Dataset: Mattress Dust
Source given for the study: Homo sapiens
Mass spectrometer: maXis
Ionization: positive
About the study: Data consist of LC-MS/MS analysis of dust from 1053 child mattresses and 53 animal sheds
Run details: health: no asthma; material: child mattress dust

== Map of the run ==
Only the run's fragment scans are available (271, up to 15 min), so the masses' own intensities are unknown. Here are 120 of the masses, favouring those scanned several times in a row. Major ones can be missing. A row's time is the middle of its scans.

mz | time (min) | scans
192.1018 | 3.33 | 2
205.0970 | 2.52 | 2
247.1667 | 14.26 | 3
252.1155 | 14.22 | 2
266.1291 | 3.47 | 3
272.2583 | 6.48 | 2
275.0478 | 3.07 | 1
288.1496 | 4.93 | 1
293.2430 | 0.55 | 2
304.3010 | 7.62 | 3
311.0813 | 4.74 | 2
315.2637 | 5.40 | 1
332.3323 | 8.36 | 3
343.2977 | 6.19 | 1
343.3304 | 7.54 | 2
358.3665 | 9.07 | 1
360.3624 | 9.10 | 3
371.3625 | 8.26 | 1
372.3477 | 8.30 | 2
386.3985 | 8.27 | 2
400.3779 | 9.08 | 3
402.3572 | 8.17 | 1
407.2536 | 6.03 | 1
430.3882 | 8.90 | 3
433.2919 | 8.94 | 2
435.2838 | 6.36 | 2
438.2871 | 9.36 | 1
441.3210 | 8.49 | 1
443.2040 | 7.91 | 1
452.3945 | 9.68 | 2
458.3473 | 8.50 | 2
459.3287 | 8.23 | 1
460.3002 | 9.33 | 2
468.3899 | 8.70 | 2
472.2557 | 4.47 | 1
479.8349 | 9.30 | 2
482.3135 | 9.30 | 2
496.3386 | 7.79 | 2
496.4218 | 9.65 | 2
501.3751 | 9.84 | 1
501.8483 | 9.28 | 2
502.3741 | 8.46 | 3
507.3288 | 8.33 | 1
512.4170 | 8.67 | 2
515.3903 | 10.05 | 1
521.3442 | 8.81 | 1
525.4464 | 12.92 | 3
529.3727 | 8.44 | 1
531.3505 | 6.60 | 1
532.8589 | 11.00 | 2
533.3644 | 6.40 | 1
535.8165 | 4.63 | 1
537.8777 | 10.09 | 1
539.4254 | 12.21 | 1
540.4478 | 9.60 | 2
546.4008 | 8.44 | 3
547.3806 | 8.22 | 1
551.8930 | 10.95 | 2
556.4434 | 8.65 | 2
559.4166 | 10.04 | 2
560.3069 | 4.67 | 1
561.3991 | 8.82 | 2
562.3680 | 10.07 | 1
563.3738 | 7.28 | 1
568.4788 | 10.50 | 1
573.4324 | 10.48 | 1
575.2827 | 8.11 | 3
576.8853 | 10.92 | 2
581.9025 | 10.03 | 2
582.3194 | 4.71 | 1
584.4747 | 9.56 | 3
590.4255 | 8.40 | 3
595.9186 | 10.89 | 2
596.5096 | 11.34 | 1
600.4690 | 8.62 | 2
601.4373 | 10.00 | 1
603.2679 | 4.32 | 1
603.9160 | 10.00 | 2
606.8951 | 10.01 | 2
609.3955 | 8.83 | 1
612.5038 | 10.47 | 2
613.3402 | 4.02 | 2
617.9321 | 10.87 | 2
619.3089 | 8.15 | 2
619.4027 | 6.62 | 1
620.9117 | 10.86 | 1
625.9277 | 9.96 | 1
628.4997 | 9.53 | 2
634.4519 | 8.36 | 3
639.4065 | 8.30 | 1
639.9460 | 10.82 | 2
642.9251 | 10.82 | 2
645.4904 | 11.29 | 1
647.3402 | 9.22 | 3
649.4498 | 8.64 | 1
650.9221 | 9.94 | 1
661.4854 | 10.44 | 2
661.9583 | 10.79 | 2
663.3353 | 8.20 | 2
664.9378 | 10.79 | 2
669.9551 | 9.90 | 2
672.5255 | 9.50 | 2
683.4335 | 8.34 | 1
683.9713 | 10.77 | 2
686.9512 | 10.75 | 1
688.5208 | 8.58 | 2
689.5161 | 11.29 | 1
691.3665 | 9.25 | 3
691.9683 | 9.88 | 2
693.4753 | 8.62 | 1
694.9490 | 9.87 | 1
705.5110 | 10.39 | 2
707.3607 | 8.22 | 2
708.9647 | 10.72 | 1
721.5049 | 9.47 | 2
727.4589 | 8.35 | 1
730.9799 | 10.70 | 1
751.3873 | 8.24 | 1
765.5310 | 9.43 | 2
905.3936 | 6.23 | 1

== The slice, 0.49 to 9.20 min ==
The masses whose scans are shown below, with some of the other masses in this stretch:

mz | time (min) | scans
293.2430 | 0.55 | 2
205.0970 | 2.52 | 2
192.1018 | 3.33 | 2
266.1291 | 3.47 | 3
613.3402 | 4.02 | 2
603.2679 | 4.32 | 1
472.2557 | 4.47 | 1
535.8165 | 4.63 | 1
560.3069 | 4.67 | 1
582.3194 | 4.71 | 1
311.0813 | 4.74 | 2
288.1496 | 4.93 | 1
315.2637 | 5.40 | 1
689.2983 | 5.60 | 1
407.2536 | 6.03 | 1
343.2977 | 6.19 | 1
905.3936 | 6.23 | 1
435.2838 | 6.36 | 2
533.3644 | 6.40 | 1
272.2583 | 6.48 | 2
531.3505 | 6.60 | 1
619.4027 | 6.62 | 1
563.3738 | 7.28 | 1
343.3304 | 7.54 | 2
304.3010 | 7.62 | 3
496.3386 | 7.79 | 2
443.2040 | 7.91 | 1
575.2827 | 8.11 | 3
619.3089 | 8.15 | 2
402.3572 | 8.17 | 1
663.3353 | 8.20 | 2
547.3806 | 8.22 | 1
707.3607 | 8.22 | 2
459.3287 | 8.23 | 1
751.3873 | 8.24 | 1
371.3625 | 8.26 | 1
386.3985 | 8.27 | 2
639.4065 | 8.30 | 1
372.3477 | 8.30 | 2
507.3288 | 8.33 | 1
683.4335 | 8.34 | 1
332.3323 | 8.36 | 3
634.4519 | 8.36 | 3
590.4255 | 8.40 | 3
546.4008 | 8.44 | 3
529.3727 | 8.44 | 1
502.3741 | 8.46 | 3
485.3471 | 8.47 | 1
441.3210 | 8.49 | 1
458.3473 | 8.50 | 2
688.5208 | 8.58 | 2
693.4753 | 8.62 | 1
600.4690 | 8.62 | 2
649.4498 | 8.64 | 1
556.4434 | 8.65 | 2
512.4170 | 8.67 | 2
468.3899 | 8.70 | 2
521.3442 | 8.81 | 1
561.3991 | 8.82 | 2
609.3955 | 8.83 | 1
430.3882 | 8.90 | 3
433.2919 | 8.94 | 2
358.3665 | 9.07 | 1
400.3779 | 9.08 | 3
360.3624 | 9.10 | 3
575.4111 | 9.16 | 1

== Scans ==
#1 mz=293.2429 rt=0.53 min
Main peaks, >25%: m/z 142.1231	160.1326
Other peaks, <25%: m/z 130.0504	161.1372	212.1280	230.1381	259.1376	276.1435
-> Edetol, CC(O)CN(CCN(CC(C)O)CC(C)O)CC(C)O; C14H32N2O4, [M+H]+. No standard was run. Confidence 0.91. Class: Organonitrogen compounds.
Candidates for C14H32N2O4 [M+H]+, with the chance of each: 91% Edetol, CC(O)CN(CCN(CC(C)O)CC(C)O)CC(C)O; 9% other
Peak formulas, by exact mass: 130.0504: C5H8NO3+; 142.1231: C8H16NO+; 160.1326: C8H18NO2+ (loss of C6H15NO2)

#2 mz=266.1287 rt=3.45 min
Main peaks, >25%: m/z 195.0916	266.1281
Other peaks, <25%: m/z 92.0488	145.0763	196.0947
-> Ion C16H16N3O+, likely [M+H]+ of C16H15N3O; structure open. Confidence 0.86.
Peak formulas, by exact mass: 195.0916: C13H11N2+ (loss of C3H5NO); 266.1281: C16H16N3O+ precursor

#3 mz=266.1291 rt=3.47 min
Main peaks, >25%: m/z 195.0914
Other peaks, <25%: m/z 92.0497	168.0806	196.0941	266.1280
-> Ion C16H16N3O+, likely [M+H]+ of C16H15N3O; structure open. Confidence 0.86.
Peak formulas, by exact mass: 195.0914: C13H11N2+ (loss of C3H5NO); 266.1280: C16H16N3O+ precursor

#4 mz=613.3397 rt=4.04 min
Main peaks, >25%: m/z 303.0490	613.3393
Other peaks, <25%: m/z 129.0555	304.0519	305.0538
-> Ion formula C26H54NaO14+; adduct and structure open. This ion alone may not settle the call.

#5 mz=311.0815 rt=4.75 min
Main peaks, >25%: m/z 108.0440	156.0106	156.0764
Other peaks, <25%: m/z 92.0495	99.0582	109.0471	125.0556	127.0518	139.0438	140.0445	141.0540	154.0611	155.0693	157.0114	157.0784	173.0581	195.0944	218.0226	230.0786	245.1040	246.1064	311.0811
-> [M+H]+ of C12H14N4O4S, probably Sulfadimethoxine, COc1cc(NS(=O)(=O)c2ccc(N)cc2)nc(OC)n1. Confidence 0.78. Class: Benzene and substituted derivatives.
Candidates for C12H14N4O4S [M+H]+, with the chance of each: 78% Sulfadimethoxine, COc1cc(NS(=O)(=O)c2ccc(N)cc2)nc(OC)n1; 9% sulphamoprine, COc1cc(OC)nc(NS(=O)(=O)c2ccc(N)cc2)n1; 5% Sulfadoxine, COc1ncnc(NS(=O)(=O)c2ccc(N)cc2)c1OC; 8% other
Peak formulas, by exact mass: 92.0495: C6H6N+; 108.0440: C6H6NO+; 127.0518: C5H7N2O2+ (loss of C7H8N2O2S); 141.0540: C7H9O3+ (loss of C5H6N4OS); 154.0611: C6H8N3O2+ (loss of C6H7NO2S); 155.0693: C8H11O3+ (loss of C4H4N4OS); 156.0106: C6H6NO2S+ (loss of C6H9N3O2); 156.0764: C6H10N3O2+ (loss of C6H5NO2S); 218.0226: C6H8N3O4S+ (loss of C6H7N); 245.1040: C12H13N4O2+ (loss of H2O2S); 311.0811: C12H15N4O4S+ precursor

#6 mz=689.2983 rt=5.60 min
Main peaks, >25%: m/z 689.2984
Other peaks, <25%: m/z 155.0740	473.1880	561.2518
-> Ion C30H50NaO16+, likely [M+Na]+ of C30H50O16; structure open. This ion alone may not settle the call. Confidence 0.90.

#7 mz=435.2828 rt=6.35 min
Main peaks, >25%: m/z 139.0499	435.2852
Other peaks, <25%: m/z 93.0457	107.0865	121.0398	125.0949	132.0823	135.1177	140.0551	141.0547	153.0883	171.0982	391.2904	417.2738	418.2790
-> Ion C24H39N2O5+, likely [M+H]+ of C24H38N2O5; structure open. Confidence 0.82.
Candidates for C24H38N2O5 [M+H]+, with the chance of each: 11% O=C(O)CCCCCCCCCCCCCCCCC(=O)Nc1ncccc1C(=O)O (in silico); 89% other
Peak formulas, by exact mass: 93.0457: C5H5N2+; 107.0865: C8H11+; 121.0398: C6H5N2O+; 125.0949: C8H13O+; 139.0499: C6H7N2O2+; 417.2738: C24H37N2O4+ (loss of H2O); 435.2852: C24H39N2O5+ precursor

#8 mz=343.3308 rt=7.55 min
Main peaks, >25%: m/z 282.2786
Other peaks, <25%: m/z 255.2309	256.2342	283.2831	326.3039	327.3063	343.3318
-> Ion C20H43N2O2+, likely [M+H]+ of C20H42N2O2; structure open. Confidence 0.99.
Peak formulas, by exact mass: 255.2309: C16H31O2+ (loss of C4H12N2); 282.2786: C18H36NO+ (loss of C2H7NO); 326.3039: C20H40NO2+ (loss of NH3); 343.3318: C20H43N2O2+ precursor

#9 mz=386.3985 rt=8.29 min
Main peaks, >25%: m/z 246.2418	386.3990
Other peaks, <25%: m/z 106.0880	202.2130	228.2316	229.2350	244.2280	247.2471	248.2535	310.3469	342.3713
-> [M]+ of C24H52NO2; probably didecyl-bis(2-hydroxyethyl)azanium, CCCCCCCCCC[N+](CCO)(CCO)CCCCCCCCCC or a near isomer. Confidence 0.73. Class: Organonitrogen compounds.
Peak formulas, by exact mass: 106.0880: C4H12NO2+; 228.2316: C14H30NO+ (loss of C10H22O); 244.2280: C14H30NO2+ (loss of C10H22); 246.2418: C14H32NO2+ (loss of C10H20); 310.3469: C21H44N+ (loss of C3H8O2); 342.3713: C22H48NO+ (loss of C2H4O); 386.3990: C24H52NO2+ precursor

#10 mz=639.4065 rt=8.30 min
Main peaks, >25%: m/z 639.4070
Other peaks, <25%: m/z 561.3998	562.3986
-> [M+Na]+ of C33H60O10; probably Nonoxynol-9, CCCCCCCCCc1ccc(OCCOCCOCCOCCOCCOCCOCCOCCOCCO)cc1 or a near isomer. A better scan would help confirm this. Confidence 0.76.
Candidates for C33H60O10 [M+Na]+, with the chance of each: 35% Nonoxynol-9, CCCCCCCCCc1ccc(OCCOCCOCCOCCOCCOCCOCCOCCOCCO)cc1; 5% CCCCCCCCCc1ccccc1OCCOCCOCCOCCOCCOCCOCCOCCOCCO; 60% other

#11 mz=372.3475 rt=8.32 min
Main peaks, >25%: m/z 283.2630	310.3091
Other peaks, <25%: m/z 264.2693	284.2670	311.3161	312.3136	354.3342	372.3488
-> Ion C22H46NO3+, likely [M+H]+ of C22H45NO3; structure open. Confidence 0.82.
Candidates for C22H46NO3 [M]+, with the chance of each: 11% 2-hexadecanoyloxyethyl-(2-hydroxyethyl)-dimethylazanium, CCCCCCCCCCCCCCCC(=O)OCC[N+](C)(C)CCO; 89% other
Peak formulas, by exact mass: 283.2630: C18H35O2+ (loss of C4H11NO); 310.3091: C20H40NO+ (loss of C2H6O2); 354.3342: C22H44NO2+ (loss of H2O); 372.3488: C22H46NO3+ precursor

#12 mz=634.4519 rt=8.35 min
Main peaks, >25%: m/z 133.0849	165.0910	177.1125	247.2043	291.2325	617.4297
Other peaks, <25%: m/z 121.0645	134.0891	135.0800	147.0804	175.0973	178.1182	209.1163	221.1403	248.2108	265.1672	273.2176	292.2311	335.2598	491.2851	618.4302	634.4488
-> Appears at about the same time as scan 10, and the two masses fit one molecule, C33H60O10, as [M+Na]+ there and [M+NH4]+ here. [M+NH4]+ of C33H60O10; best candidate, uncertain: Nonoxynol-9, CCCCCCCCCc1ccc(OCCOCCOCCOCCOCCOCCOCCOCCOCCO)cc1. Confidence 0.53. Class: Phenol ethers.
Candidates for C33H60O10 [M+NH4]+, with the chance of each: 53% Nonoxynol-9, CCCCCCCCCc1ccc(OCCOCCOCCOCCOCCOCCOCCOCCOCCO)cc1; 7% CCC(C)CCC(CC)c1ccc(OCCOCCOCCOCCOCCOCCOCCOCCOCCO)cc1; 6% CCC(C)CC(C)(CC)c1ccc(OCCOCCOCCOCCOCCOCCOCCOCCOCCO)cc1; 5% CCCCCCC(C)(C)c1ccc(OCCOCCOCCOCCOCCOCCOCCOCCOCCO)cc1; 29% other
Peak formulas, by exact mass: 121.0645: C8H9O+; 135.0800: C9H11O+; 147.0804: C10H11O+; 165.0910: C10H13O2+; 175.0973: C8H15O4+; 209.1163: C12H17O3+; 247.2043: C17H27O+; 291.2325: C19H31O2+; 335.2598: C21H35O3+; 491.2851: C24H43O10+ (loss of C9H21N); 617.4297: C33H61O10+ (loss of NH3); 634.4488: C33H64NO10+ precursor

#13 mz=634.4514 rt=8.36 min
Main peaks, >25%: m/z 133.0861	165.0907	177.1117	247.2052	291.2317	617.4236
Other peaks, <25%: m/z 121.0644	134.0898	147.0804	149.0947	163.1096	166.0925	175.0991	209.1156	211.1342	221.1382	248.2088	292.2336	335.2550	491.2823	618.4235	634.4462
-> Comes out with scan 10, and together they fit one molecule, C33H60O10, as [M+Na]+ there and [M+NH4]+ here. [M+NH4]+ of C33H60O10; best candidate, uncertain: Nonoxynol-9, CCCCCCCCCc1ccc(OCCOCCOCCOCCOCCOCCOCCOCCOCCO)cc1. Confidence 0.53. Class: Phenol ethers.
Candidates for C33H60O10 [M+NH4]+, with the chance of each: 53% Nonoxynol-9, CCCCCCCCCc1ccc(OCCOCCOCCOCCOCCOCCOCCOCCOCCO)cc1; 7% CCC(C)CCC(CC)c1ccc(OCCOCCOCCOCCOCCOCCOCCOCCOCCO)cc1; 6% CCC(C)CC(C)(CC)c1ccc(OCCOCCOCCOCCOCCOCCOCCOCCOCCO)cc1; 5% CCCCCCC(C)(C)c1ccc(OCCOCCOCCOCCOCCOCCOCCOCCOCCO)cc1; 29% other
Peak formulas, by exact mass: 121.0644: C8H9O+; 147.0804: C10H11O+; 149.0947: C10H13O+; 165.0907: C10H13O2+; 209.1156: C12H17O3+; 211.1342: C12H19O3+; 221.1382: C10H21O5+; 247.2052: C17H27O+; 291.2317: C19H31O2+; 335.2550: C21H35O3+; 491.2823: C24H43O10+ (loss of C9H21N); 617.4236: C33H61O10+ (loss of NH3); 618.4235: C32H60NO10+ (loss of CH4); 634.4462: C33H64NO10+ precursor

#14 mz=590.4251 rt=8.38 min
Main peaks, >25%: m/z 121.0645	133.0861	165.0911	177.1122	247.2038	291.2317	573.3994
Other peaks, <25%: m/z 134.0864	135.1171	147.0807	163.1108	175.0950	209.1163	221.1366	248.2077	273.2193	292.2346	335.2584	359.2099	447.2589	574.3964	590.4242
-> [M+NH4]+ of C31H56O9; a weak lead is CCCCCCCCCc1ccc(OCCOCCOCCOCCOCCOCCOCCOCCO)cc1 or something close to it. Confidence 0.52. Class: Benzene and substituted derivatives.
Candidates for C31H56O9 [M+NH4]+, with the chance of each: 19% CCCCCCC(C)(C)c1ccc(OCCOCCOCCOCCOCCOCCOCCOCCO)cc1; 19% CCCCCCCCCc1ccc(OCCOCCOCCOCCOCCOCCOCCOCCO)cc1; 62% other
Peak formulas, by exact mass: 121.0645: C8H9O+; 135.1171: C10H15+; 147.0807: C10H11O+; 163.1108: C11H15O+; 165.0911: C10H13O2+; 175.0950: C8H15O4+; 209.1163: C12H17O3+; 247.2038: C17H27O+; 273.2193: C19H29O+; 291.2317: C19H31O2+; 359.2099: C18H31O7+; 447.2589: C22H39O9+ (loss of C9H21N); 573.3994: C31H57O9+ (loss of NH3); 574.3964: C30H56NO9+ (loss of CH4); 590.4242: C31H60NO9+ precursor

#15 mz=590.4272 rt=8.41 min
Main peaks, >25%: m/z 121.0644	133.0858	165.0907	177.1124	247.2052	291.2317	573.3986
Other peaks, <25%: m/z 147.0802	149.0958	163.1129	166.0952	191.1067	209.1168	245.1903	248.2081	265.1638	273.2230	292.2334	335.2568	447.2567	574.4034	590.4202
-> [M+NH4]+ of C31H56O9; a weak lead is CCCCCCCCCc1ccc(OCCOCCOCCOCCOCCOCCOCCOCCO)cc1 or something close to it. Confidence 0.52. Class: Benzene and substituted derivatives.
Candidates for C31H56O9 [M+NH4]+, with the chance of each: 19% CCCCCCC(C)(C)c1ccc(OCCOCCOCCOCCOCCOCCOCCOCCO)cc1; 19% CCCCCCCCCc1ccc(OCCOCCOCCOCCOCCOCCOCCOCCO)cc1; 62% other
Peak formulas, by exact mass: 121.0644: C8H9O+; 147.0802: C10H11O+; 149.0958: C10H13O+; 163.1129: C11H15O+; 165.0907: C10H13O2+; 191.1067: C12H15O2+; 209.1168: C12H17O3+; 245.1903: C17H25O+; 247.2052: C17H27O+; 265.1638: C12H25O6+; 273.2230: C19H29O+; 291.2317: C19H31O2+; 447.2567: C22H39O9+ (loss of C9H21N); 573.3986: C31H57O9+ (loss of NH3); 590.4202: C31H60NO9+ precursor

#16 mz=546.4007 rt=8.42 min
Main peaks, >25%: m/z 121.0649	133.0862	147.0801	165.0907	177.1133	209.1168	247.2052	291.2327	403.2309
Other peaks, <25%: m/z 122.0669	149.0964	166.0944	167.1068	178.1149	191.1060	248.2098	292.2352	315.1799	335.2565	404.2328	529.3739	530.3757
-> [M+NH4]+ of C29H52O8; a weak lead is CCCCCCCCCc1ccc(OCCOCCOCCOCCOCCOCCOCCO)cc1 or something close to it. Confidence 0.51.
Candidates for C29H52O8 [M+NH4]+, with the chance of each: 21% CCCCCCCCCc1ccc(OCCOCCOCCOCCOCCOCCOCCO)cc1; 17% CCCCCCC(C)(C)c1ccc(OCCOCCOCCOCCOCCOCCOCCO)cc1; 62% other
Peak formulas, by exact mass: 121.0649: C8H9O+; 147.0801: C10H11O+; 149.0964: C10H13O+; 165.0907: C10H13O2+; 167.1068: C10H15O2+; 191.1060: C12H15O2+; 209.1168: C12H17O3+; 247.2052: C17H27O+; 291.2327: C19H31O2+; 315.1799: C16H27O6+; 403.2309: C20H35O8+ (loss of C9H21N); 529.3739: C29H53O8+ (loss of NH3)

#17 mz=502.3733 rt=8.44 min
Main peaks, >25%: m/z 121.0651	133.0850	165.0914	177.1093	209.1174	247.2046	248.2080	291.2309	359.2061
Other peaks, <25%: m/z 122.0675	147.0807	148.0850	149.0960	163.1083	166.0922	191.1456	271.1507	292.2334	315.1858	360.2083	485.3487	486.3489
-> [M+NH4]+ of C27H48O7; a weak lead is CCCCCCCCCc1ccc(OCCOCCOCCOCCOCCOCCO)cc1 or something close to it. Confidence 0.51. Class: Benzene and substituted derivatives.
Candidates for C27H48O7 [M+NH4]+, with the chance of each: 37% CCCCCCCCCc1ccc(OCCOCCOCCOCCOCCOCCO)cc1; 29% CCCCCCC(C)(C)c1ccc(OCCOCCOCCOCCOCCOCCO)cc1; 4% CCC(C)CCC(CC)c1ccc(OCCOCCOCCOCCOCCOCCO)cc1; 30% other
Peak formulas, by exact mass: 121.0651: C8H9O+; 147.0807: C10H11O+; 149.0960: C10H13O+; 165.0914: C10H13O2+; 209.1174: C12H17O3+; 247.2046: C17H27O+; 359.2061: C18H31O7+ (loss of C9H21N); 485.3487: C27H49O7+ (loss of NH3)

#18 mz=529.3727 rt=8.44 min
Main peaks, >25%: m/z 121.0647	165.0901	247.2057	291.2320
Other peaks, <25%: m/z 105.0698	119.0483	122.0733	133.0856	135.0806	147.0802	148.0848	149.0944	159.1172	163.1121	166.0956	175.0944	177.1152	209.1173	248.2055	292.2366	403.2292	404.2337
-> Appears at about the same time as scan 16, and together they fit one molecule, C29H52O8, as [M+NH4]+ there and [M+H]+ here. [M+H]+ of C29H52O8; a weak lead is CCCCCCCCCc1ccc(OCCOCCOCCOCCOCCOCCOCCO)cc1 or something close to it. Confidence 0.50.
Candidates for C29H52O8 [M+H]+, with the chance of each: 38% CCCCCCCCCc1ccc(OCCOCCOCCOCCOCCOCCOCCO)cc1; 7% CCCCCCC(C)(C)c1ccc(OCCOCCOCCOCCOCCOCCOCCO)cc1; 5% CCCCCCCCCc1ccccc1OCCOCCOCCOCCOCCOCCOCCO; 50% other
Peak formulas, by exact mass: 105.0698: C8H9+; 119.0483: C8H7O+; 121.0647: C8H9O+; 135.0806: C9H11O+; 147.0802: C10H11O+; 149.0944: C10H13O+; 159.1172: C12H15+; 163.1121: C11H15O+; 165.0901: C10H13O2+; 175.0944: C8H15O4+; 209.1173: C12H17O3+; 247.2057: C17H27O+; 291.2320: C19H31O2+; 403.2292: C20H35O8+ (loss of C9H18)

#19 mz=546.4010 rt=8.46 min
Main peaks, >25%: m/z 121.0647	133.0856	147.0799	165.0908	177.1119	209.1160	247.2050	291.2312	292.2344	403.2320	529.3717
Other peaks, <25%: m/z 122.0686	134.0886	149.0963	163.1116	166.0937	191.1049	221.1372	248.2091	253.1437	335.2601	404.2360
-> [M+NH4]+ of C29H52O8; a weak lead is CCCCCCCCCc1ccc(OCCOCCOCCOCCOCCOCCOCCO)cc1 or something close to it. Confidence 0.51.
Candidates for C29H52O8 [M+NH4]+, with the chance of each: 21% CCCCCCCCCc1ccc(OCCOCCOCCOCCOCCOCCOCCO)cc1; 17% CCCCCCC(C)(C)c1ccc(OCCOCCOCCOCCOCCOCCOCCO)cc1; 62% other
Peak formulas, by exact mass: 121.0647: C8H9O+; 147.0799: C10H11O+; 149.0963: C10H13O+; 163.1116: C11H15O+; 165.0908: C10H13O2+; 191.1049: C12H15O2+; 209.1160: C12H17O3+; 247.2050: C17H27O+; 253.1437: C14H21O4+; 291.2312: C19H31O2+; 403.2320: C20H35O8+ (loss of C9H21N); 529.3717: C29H53O8+ (loss of NH3)

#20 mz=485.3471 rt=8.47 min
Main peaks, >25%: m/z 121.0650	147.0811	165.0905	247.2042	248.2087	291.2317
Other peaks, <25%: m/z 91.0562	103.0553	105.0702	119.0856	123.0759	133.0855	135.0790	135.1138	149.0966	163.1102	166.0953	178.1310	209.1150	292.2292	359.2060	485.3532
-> Comes out with scan 17, and the two masses fit one molecule, C27H48O7, as [M+NH4]+ there and [M+H]+ here. So this ion is probably C27H49O7+.
Candidates for C27H48O7 [M+H]+, with the chance of each: 44% CCCCCCCCCc1ccc(OCCOCCOCCOCCOCCOCCO)cc1; 11% CCCCCCC(C)(C)c1ccc(OCCOCCOCCOCCOCCOCCO)cc1; 9% CCCCCCCCCc1ccccc1OCCOCCOCCOCCOCCOCCO; 5% CCC(C)CCC(CC)c1ccc(OCCOCCOCCOCCOCCOCCO)cc1; 31% other
Peak formulas, by exact mass: 103.0553: C8H7+; 105.0702: C8H9+; 119.0856: C9H11+; 121.0650: C8H9O+; 135.0790: C9H11O+; 147.0811: C10H11O+; 149.0966: C10H13O+; 163.1102: C11H15O+; 165.0905: C10H13O2+; 209.1150: C12H17O3+; 247.2042: C17H27O+; 291.2317: C19H31O2+ (loss of C8H18O5); 359.2060: C18H31O7+ (loss of C9H18)

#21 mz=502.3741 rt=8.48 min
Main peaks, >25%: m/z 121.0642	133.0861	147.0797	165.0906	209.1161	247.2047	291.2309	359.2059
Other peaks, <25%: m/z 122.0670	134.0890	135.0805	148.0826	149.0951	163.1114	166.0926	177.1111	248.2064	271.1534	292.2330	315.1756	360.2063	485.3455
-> [M+NH4]+ of C27H48O7; a weak lead is CCCCCCCCCc1ccc(OCCOCCOCCOCCOCCOCCO)cc1 or something close to it. Confidence 0.51. Class: Benzene and substituted derivatives.
Candidates for C27H48O7 [M+NH4]+, with the chance of each: 37% CCCCCCCCCc1ccc(OCCOCCOCCOCCOCCOCCO)cc1; 29% CCCCCCC(C)(C)c1ccc(OCCOCCOCCOCCOCCOCCO)cc1; 4% CCC(C)CCC(CC)c1ccc(OCCOCCOCCOCCOCCOCCO)cc1; 30% other
Peak formulas, by exact mass: 121.0642: C8H9O+; 135.0805: C9H11O+; 147.0797: C10H11O+; 149.0951: C10H13O+; 163.1114: C11H15O+; 165.0906: C10H13O2+; 209.1161: C12H17O3+; 247.2047: C17H27O+; 271.1534: C14H23O5+; 359.2059: C18H31O7+ (loss of C9H21N); 485.3455: C27H49O7+ (loss of NH3)

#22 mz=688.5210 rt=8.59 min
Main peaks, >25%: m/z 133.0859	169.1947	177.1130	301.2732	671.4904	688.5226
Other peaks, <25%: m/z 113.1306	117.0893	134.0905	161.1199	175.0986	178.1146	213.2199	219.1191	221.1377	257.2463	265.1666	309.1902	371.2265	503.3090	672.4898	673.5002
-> [M+NH4]+ of C34H70O12; a weak lead is CCCCCCCCCCCCOCCOCCOCCOCCOCCOCCOCCOCCOCCOCCOCCO or something close to it. Confidence 0.61. Class: Organooxygen compounds.
Peak formulas, by exact mass: 113.1306: C8H17+; 117.0893: C6H13O2+; 169.1947: C12H25+; 213.2199: C14H29O+; 219.1191: C17H15+; 221.1377: C10H21O5+; 257.2463: C16H33O2+; 301.2732: C18H37O3+; 309.1902: C14H29O7+; 371.2265: C16H35O9+; 503.3090: C22H47O12+ (loss of C12H27N); 671.4904: C34H71O12+ (loss of NH3); 672.4898: C33H70NO12+ (loss of CH4); 688.5226: C34H74NO12+ precursor

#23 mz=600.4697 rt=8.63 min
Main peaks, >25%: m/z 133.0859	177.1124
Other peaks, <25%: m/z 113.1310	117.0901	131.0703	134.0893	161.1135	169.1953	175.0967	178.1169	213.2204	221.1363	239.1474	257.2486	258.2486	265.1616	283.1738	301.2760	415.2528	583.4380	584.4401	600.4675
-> [M+NH4]+ of C30H62O10; a weak lead is Polidocanol, CCCCCCCCCCCCOCCOCCOCCOCCOCCOCCOCCOCCOCCO or something close to it. Confidence 0.58. Class: Organooxygen compounds.
Peak formulas, by exact mass: 113.1310: C8H17+; 117.0901: C6H13O2+; 131.0703: C6H11O3+; 169.1953: C12H25+; 175.0967: C8H15O4+; 213.2204: C14H29O+; 221.1363: C10H21O5+; 239.1474: C10H23O6+; 257.2486: C16H33O2+; 283.1738: C12H27O7+; 415.2528: C18H39O10+ (loss of C12H27N); 583.4380: C30H63O10+ (loss of NH3); 600.4675: C30H66NO10+ precursor

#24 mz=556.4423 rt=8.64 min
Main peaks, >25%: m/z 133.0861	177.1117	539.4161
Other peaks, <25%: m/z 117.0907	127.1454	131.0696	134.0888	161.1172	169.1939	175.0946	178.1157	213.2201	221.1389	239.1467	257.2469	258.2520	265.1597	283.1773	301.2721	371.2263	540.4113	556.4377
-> [M+NH4]+ of C28H58O9; a weak lead is Octaethylene glycol monododecyl ether, CCCCCCCCCCCCOCCOCCOCCOCCOCCOCCOCCOCCO or something close to it. Confidence 0.60. Class: Organooxygen compounds.
Peak formulas, by exact mass: 117.0907: C6H13O2+; 131.0696: C6H11O3+; 161.1172: C8H17O3+; 169.1939: C12H25+; 175.0946: C8H15O4+; 213.2201: C14H29O+; 221.1389: C10H21O5+; 239.1467: C10H23O6+; 257.2469: C16H33O2+; 301.2721: C18H37O3+; 371.2263: C16H35O9+ (loss of C12H27N); 539.4161: C28H59O9+ (loss of NH3); 540.4113: C27H58NO9+ (loss of CH4); 556.4377: C28H62NO9+ precursor

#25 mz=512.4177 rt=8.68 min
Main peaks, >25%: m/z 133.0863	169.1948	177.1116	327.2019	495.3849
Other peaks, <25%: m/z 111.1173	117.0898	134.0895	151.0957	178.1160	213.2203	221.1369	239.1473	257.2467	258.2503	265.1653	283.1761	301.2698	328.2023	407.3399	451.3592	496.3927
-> [M+NH4]+ of C26H54O8; a weak lead is Dodecylheptaglycol, CCCCCCCCCCCCOCCOCCOCCOCCOCCOCCOCCO or something close to it. Confidence 0.64. Class: Organooxygen compounds.
Peak formulas, by exact mass: 117.0898: C6H13O2+; 151.0957: C6H15O4+; 169.1948: C12H25+; 213.2203: C14H29O+; 221.1369: C10H21O5+; 239.1473: C10H23O6+; 257.2467: C16H33O2+; 283.1761: C12H27O7+; 327.2019: C14H31O8+ (loss of C12H27N); 451.3592: C24H51O7+ (loss of C2H7NO); 495.3849: C26H55O8+ (loss of NH3)

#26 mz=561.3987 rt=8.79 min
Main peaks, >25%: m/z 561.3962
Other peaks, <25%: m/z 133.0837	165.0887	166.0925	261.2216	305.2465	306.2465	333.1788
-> Best ion formula, uncertain: C28H58NaO9+. A better scan would help confirm this. Confidence 0.78.

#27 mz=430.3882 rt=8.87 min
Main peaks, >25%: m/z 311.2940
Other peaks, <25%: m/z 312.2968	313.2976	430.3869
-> [M]+ of C25H52NO4; a weak lead is bis(2-hydroxyethyl)-methyl-(2-octadecanoyloxyethyl)azanium, CCCCCCCCCCCCCCCCCC(=O)OCC[N+](C)(CCO)CCO or something close to it. Confidence 0.62.
Peak formulas, by exact mass: 311.2940: C20H39O2+ (loss of C5H13NO2); 430.3869: C25H52NO4+ precursor

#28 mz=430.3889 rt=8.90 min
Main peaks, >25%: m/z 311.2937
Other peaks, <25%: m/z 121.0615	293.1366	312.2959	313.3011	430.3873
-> [M]+ of C25H52NO4; a weak lead is bis(2-hydroxyethyl)-methyl-(2-octadecanoyloxyethyl)azanium, CCCCCCCCCCCCCCCCCC(=O)OCC[N+](C)(CCO)CCO or something close to it. Confidence 0.62.
Peak formulas, by exact mass: 311.2937: C20H39O2+ (loss of C5H13NO2); 430.3873: C25H52NO4+ precursor

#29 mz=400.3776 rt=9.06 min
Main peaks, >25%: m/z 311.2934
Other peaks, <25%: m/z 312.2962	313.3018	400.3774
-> [M]+ of C24H50NO3; a weak lead is 2-hydroxyethyl-dimethyl-(2-octadecanoyloxyethyl)azanium, CCCCCCCCCCCCCCCCCC(=O)OCC[N+](C)(C)CCO or something close to it. Confidence 0.59.
Peak formulas, by exact mass: 311.2934: C20H39O2+ (loss of C4H11NO); 400.3774: C24H50NO3+ precursor

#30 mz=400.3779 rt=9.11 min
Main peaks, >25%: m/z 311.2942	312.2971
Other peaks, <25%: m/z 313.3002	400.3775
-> [M]+ of C24H50NO3; a weak lead is 2-hydroxyethyl-dimethyl-(2-octadecanoyloxyethyl)azanium, CCCCCCCCCCCCCCCCCC(=O)OCC[N+](C)(C)CCO or something close to it. Confidence 0.59.
Peak formulas, by exact mass: 311.2942: C20H39O2+ (loss of C4H11NO); 400.3775: C24H50NO3+ precursor

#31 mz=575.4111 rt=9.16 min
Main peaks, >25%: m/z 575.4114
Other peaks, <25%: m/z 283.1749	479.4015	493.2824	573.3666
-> Ion C29H60NaO9+, likely [M+Na]+ of C29H60O9; structure open. Confidence 0.93. Class: Organooxygen compounds. This ion alone may not settle the call.
Peak formulas, by exact mass: 283.1749: C12H27O7+; 479.4015: C28H56NaO4+ (loss of CH4O5); 575.4114: C29H60NaO9+ precursor

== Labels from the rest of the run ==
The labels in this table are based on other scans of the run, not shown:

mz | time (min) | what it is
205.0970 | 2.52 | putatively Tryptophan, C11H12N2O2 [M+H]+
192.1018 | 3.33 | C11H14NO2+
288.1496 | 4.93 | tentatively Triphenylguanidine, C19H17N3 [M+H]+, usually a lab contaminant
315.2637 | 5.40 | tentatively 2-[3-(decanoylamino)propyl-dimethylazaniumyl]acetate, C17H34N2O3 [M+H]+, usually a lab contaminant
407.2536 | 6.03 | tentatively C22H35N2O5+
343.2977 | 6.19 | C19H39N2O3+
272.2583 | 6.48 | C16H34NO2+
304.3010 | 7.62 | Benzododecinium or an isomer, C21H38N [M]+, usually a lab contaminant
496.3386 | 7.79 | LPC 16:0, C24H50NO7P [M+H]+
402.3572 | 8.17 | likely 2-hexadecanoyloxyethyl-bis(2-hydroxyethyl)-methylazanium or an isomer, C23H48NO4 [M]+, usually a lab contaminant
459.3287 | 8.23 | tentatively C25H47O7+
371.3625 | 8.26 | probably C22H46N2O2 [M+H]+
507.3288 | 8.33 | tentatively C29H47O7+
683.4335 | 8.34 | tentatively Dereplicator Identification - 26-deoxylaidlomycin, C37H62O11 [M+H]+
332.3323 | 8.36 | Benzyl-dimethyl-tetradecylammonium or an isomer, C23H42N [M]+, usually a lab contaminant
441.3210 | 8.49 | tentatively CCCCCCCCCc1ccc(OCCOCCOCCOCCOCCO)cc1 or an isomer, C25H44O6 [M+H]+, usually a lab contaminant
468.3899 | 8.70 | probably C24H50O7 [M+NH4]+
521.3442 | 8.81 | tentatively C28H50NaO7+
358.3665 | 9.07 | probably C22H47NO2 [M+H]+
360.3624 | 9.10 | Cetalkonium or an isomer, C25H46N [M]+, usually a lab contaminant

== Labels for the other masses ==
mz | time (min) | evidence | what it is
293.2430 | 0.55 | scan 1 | Edetol, C14H32N2O4 [M+H]+, usually a lab contaminant
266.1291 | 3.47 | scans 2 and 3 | probably C16H15N3O [M+H]+
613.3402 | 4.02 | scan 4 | probably C26H54NaO14+
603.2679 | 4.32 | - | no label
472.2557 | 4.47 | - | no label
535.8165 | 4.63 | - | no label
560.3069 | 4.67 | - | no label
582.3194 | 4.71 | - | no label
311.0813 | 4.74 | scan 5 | likely Sulfadimethoxine, C12H14N4O4S [M+H]+, often an added standard
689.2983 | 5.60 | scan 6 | probably C30H50O16 [M+Na]+
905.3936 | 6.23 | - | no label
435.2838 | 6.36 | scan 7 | probably C24H38N2O5 [M+H]+
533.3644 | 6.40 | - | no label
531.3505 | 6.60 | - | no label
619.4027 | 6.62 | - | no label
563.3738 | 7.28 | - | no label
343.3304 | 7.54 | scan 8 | probably C20H42N2O2 [M+H]+
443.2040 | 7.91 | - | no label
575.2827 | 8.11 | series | likely a PEG-type polymer or detergent, one of a series with steps of C2H4O
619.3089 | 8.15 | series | likely a PEG-type polymer or detergent, one of a series with steps of C2H4O
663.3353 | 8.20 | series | likely a PEG-type polymer or detergent, one of a series with steps of C2H4O
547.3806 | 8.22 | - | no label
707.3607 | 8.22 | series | likely a PEG-type polymer or detergent, one of a series with steps of C2H4O
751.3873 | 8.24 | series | likely a PEG-type polymer or detergent, one of a series with steps of C2H4O
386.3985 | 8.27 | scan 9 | likely didecyl-bis(2-hydroxyethyl)azanium or an isomer, C24H52NO2 [M]+, usually a lab contaminant
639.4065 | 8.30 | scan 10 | likely Nonoxynol-9 or an isomer, C33H60O10 [M+Na]+, usually a lab contaminant
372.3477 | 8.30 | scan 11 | probably C22H45NO3 [M+H]+
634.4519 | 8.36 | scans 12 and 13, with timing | probably [M+NH4]+ of the molecule that gives 639.4065 (likely Nonoxynol-9 or an isomer), usually a lab contaminant
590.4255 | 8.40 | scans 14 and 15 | tentatively CCCCCCCCCc1ccc(OCCOCCOCCOCCOCCOCCOCCOCCO)cc1 or an isomer, C31H56O9 [M+NH4]+, usually a lab contaminant
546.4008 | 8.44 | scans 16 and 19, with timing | probably [M+NH4]+ of the molecule that gives 529.3727 (tentatively CCCCCCCCCc1ccc(OCCOCCOCCOCCOCCOCCOCCO)cc1 or an isomer), usually a lab contaminant
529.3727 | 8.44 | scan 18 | tentatively CCCCCCCCCc1ccc(OCCOCCOCCOCCOCCOCCOCCO)cc1 or an isomer, C29H52O8 [M+H]+, usually a lab contaminant
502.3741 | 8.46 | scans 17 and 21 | tentatively CCCCCCCCCc1ccc(OCCOCCOCCOCCOCCOCCO)cc1 or an isomer, C27H48O7 [M+NH4]+, usually a lab contaminant
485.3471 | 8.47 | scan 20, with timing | probably [M+H]+ of the molecule that gives 502.3741 (tentatively CCCCCCCCCc1ccc(OCCOCCOCCOCCOCCOCCO)cc1 or an isomer), usually a lab contaminant
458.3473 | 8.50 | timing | probably [M+NH4]+ of the molecule that gives 441.3210 (tentatively CCCCCCCCCc1ccc(OCCOCCOCCOCCOCCO)cc1 or an isomer), usually a lab contaminant
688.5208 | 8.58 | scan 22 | tentatively CCCCCCCCCCCCOCCOCCOCCOCCOCCOCCOCCOCCOCCOCCOCCO or an isomer, C34H70O12 [M+NH4]+, usually a lab contaminant
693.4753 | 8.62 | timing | probably [M+Na]+ of the molecule that gives 688.5208 (C34H70O12), usually a lab contaminant
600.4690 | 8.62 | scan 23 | tentatively Polidocanol or an isomer, C30H62O10 [M+NH4]+, usually a lab contaminant
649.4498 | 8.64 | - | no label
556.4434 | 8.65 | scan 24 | tentatively Octaethylene glycol monododecyl ether or an isomer, C28H58O9 [M+NH4]+, usually a lab contaminant
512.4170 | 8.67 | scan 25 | tentatively Dodecylheptaglycol or an isomer, C26H54O8 [M+NH4]+, usually a lab contaminant
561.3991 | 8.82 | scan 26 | tentatively C28H58NaO9+
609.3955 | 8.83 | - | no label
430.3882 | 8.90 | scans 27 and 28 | tentatively bis(2-hydroxyethyl)-methyl-(2-octadecanoyloxyethyl)azanium or an isomer, C25H52NO4 [M]+, usually a lab contaminant
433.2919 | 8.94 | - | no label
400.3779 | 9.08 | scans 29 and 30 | tentatively 2-hydroxyethyl-dimethyl-(2-octadecanoyloxyethyl)azanium or an isomer, C24H50NO3 [M]+, usually a lab contaminant
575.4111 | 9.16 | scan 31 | probably C29H60O9 [M+Na]+

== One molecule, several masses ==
- At 8.30 min, 2 masses probably come from one molecule, likely Nonoxynol-9 or an isomer (C33H60O10), usually a lab contaminant: 639.4065 [M+Na]+ and 634.4519 [M+NH4]+.
- At 8.44 min, 2 masses probably come from one molecule, tentatively CCCCCCCCCc1ccc(OCCOCCOCCOCCOCCOCCOCCO)cc1 or an isomer (C29H52O8), usually a lab contaminant: 529.3727 [M+H]+ and 546.4008 [M+NH4]+.
- At 8.46 min, 2 masses probably come from one molecule, tentatively CCCCCCCCCc1ccc(OCCOCCOCCOCCOCCOCCO)cc1 or an isomer (C27H48O7), usually a lab contaminant: 502.3741 [M+NH4]+ and 485.3471 [M+H]+.
- At 8.49 min, 2 masses probably come from one molecule, tentatively CCCCCCCCCc1ccc(OCCOCCOCCOCCOCCO)cc1 or an isomer (C25H44O6), usually a lab contaminant: 441.3210 [M+H]+ and 458.3473 [M+NH4]+.
- At 8.58 min, 2 masses probably come from one molecule, tentatively CCCCCCCCCCCCOCCOCCOCCOCCOCCOCCOCCOCCOCCOCCOCCO or an isomer (C34H70O12), usually a lab contaminant: 688.5208 [M+NH4]+ and 693.4753 [M+Na]+.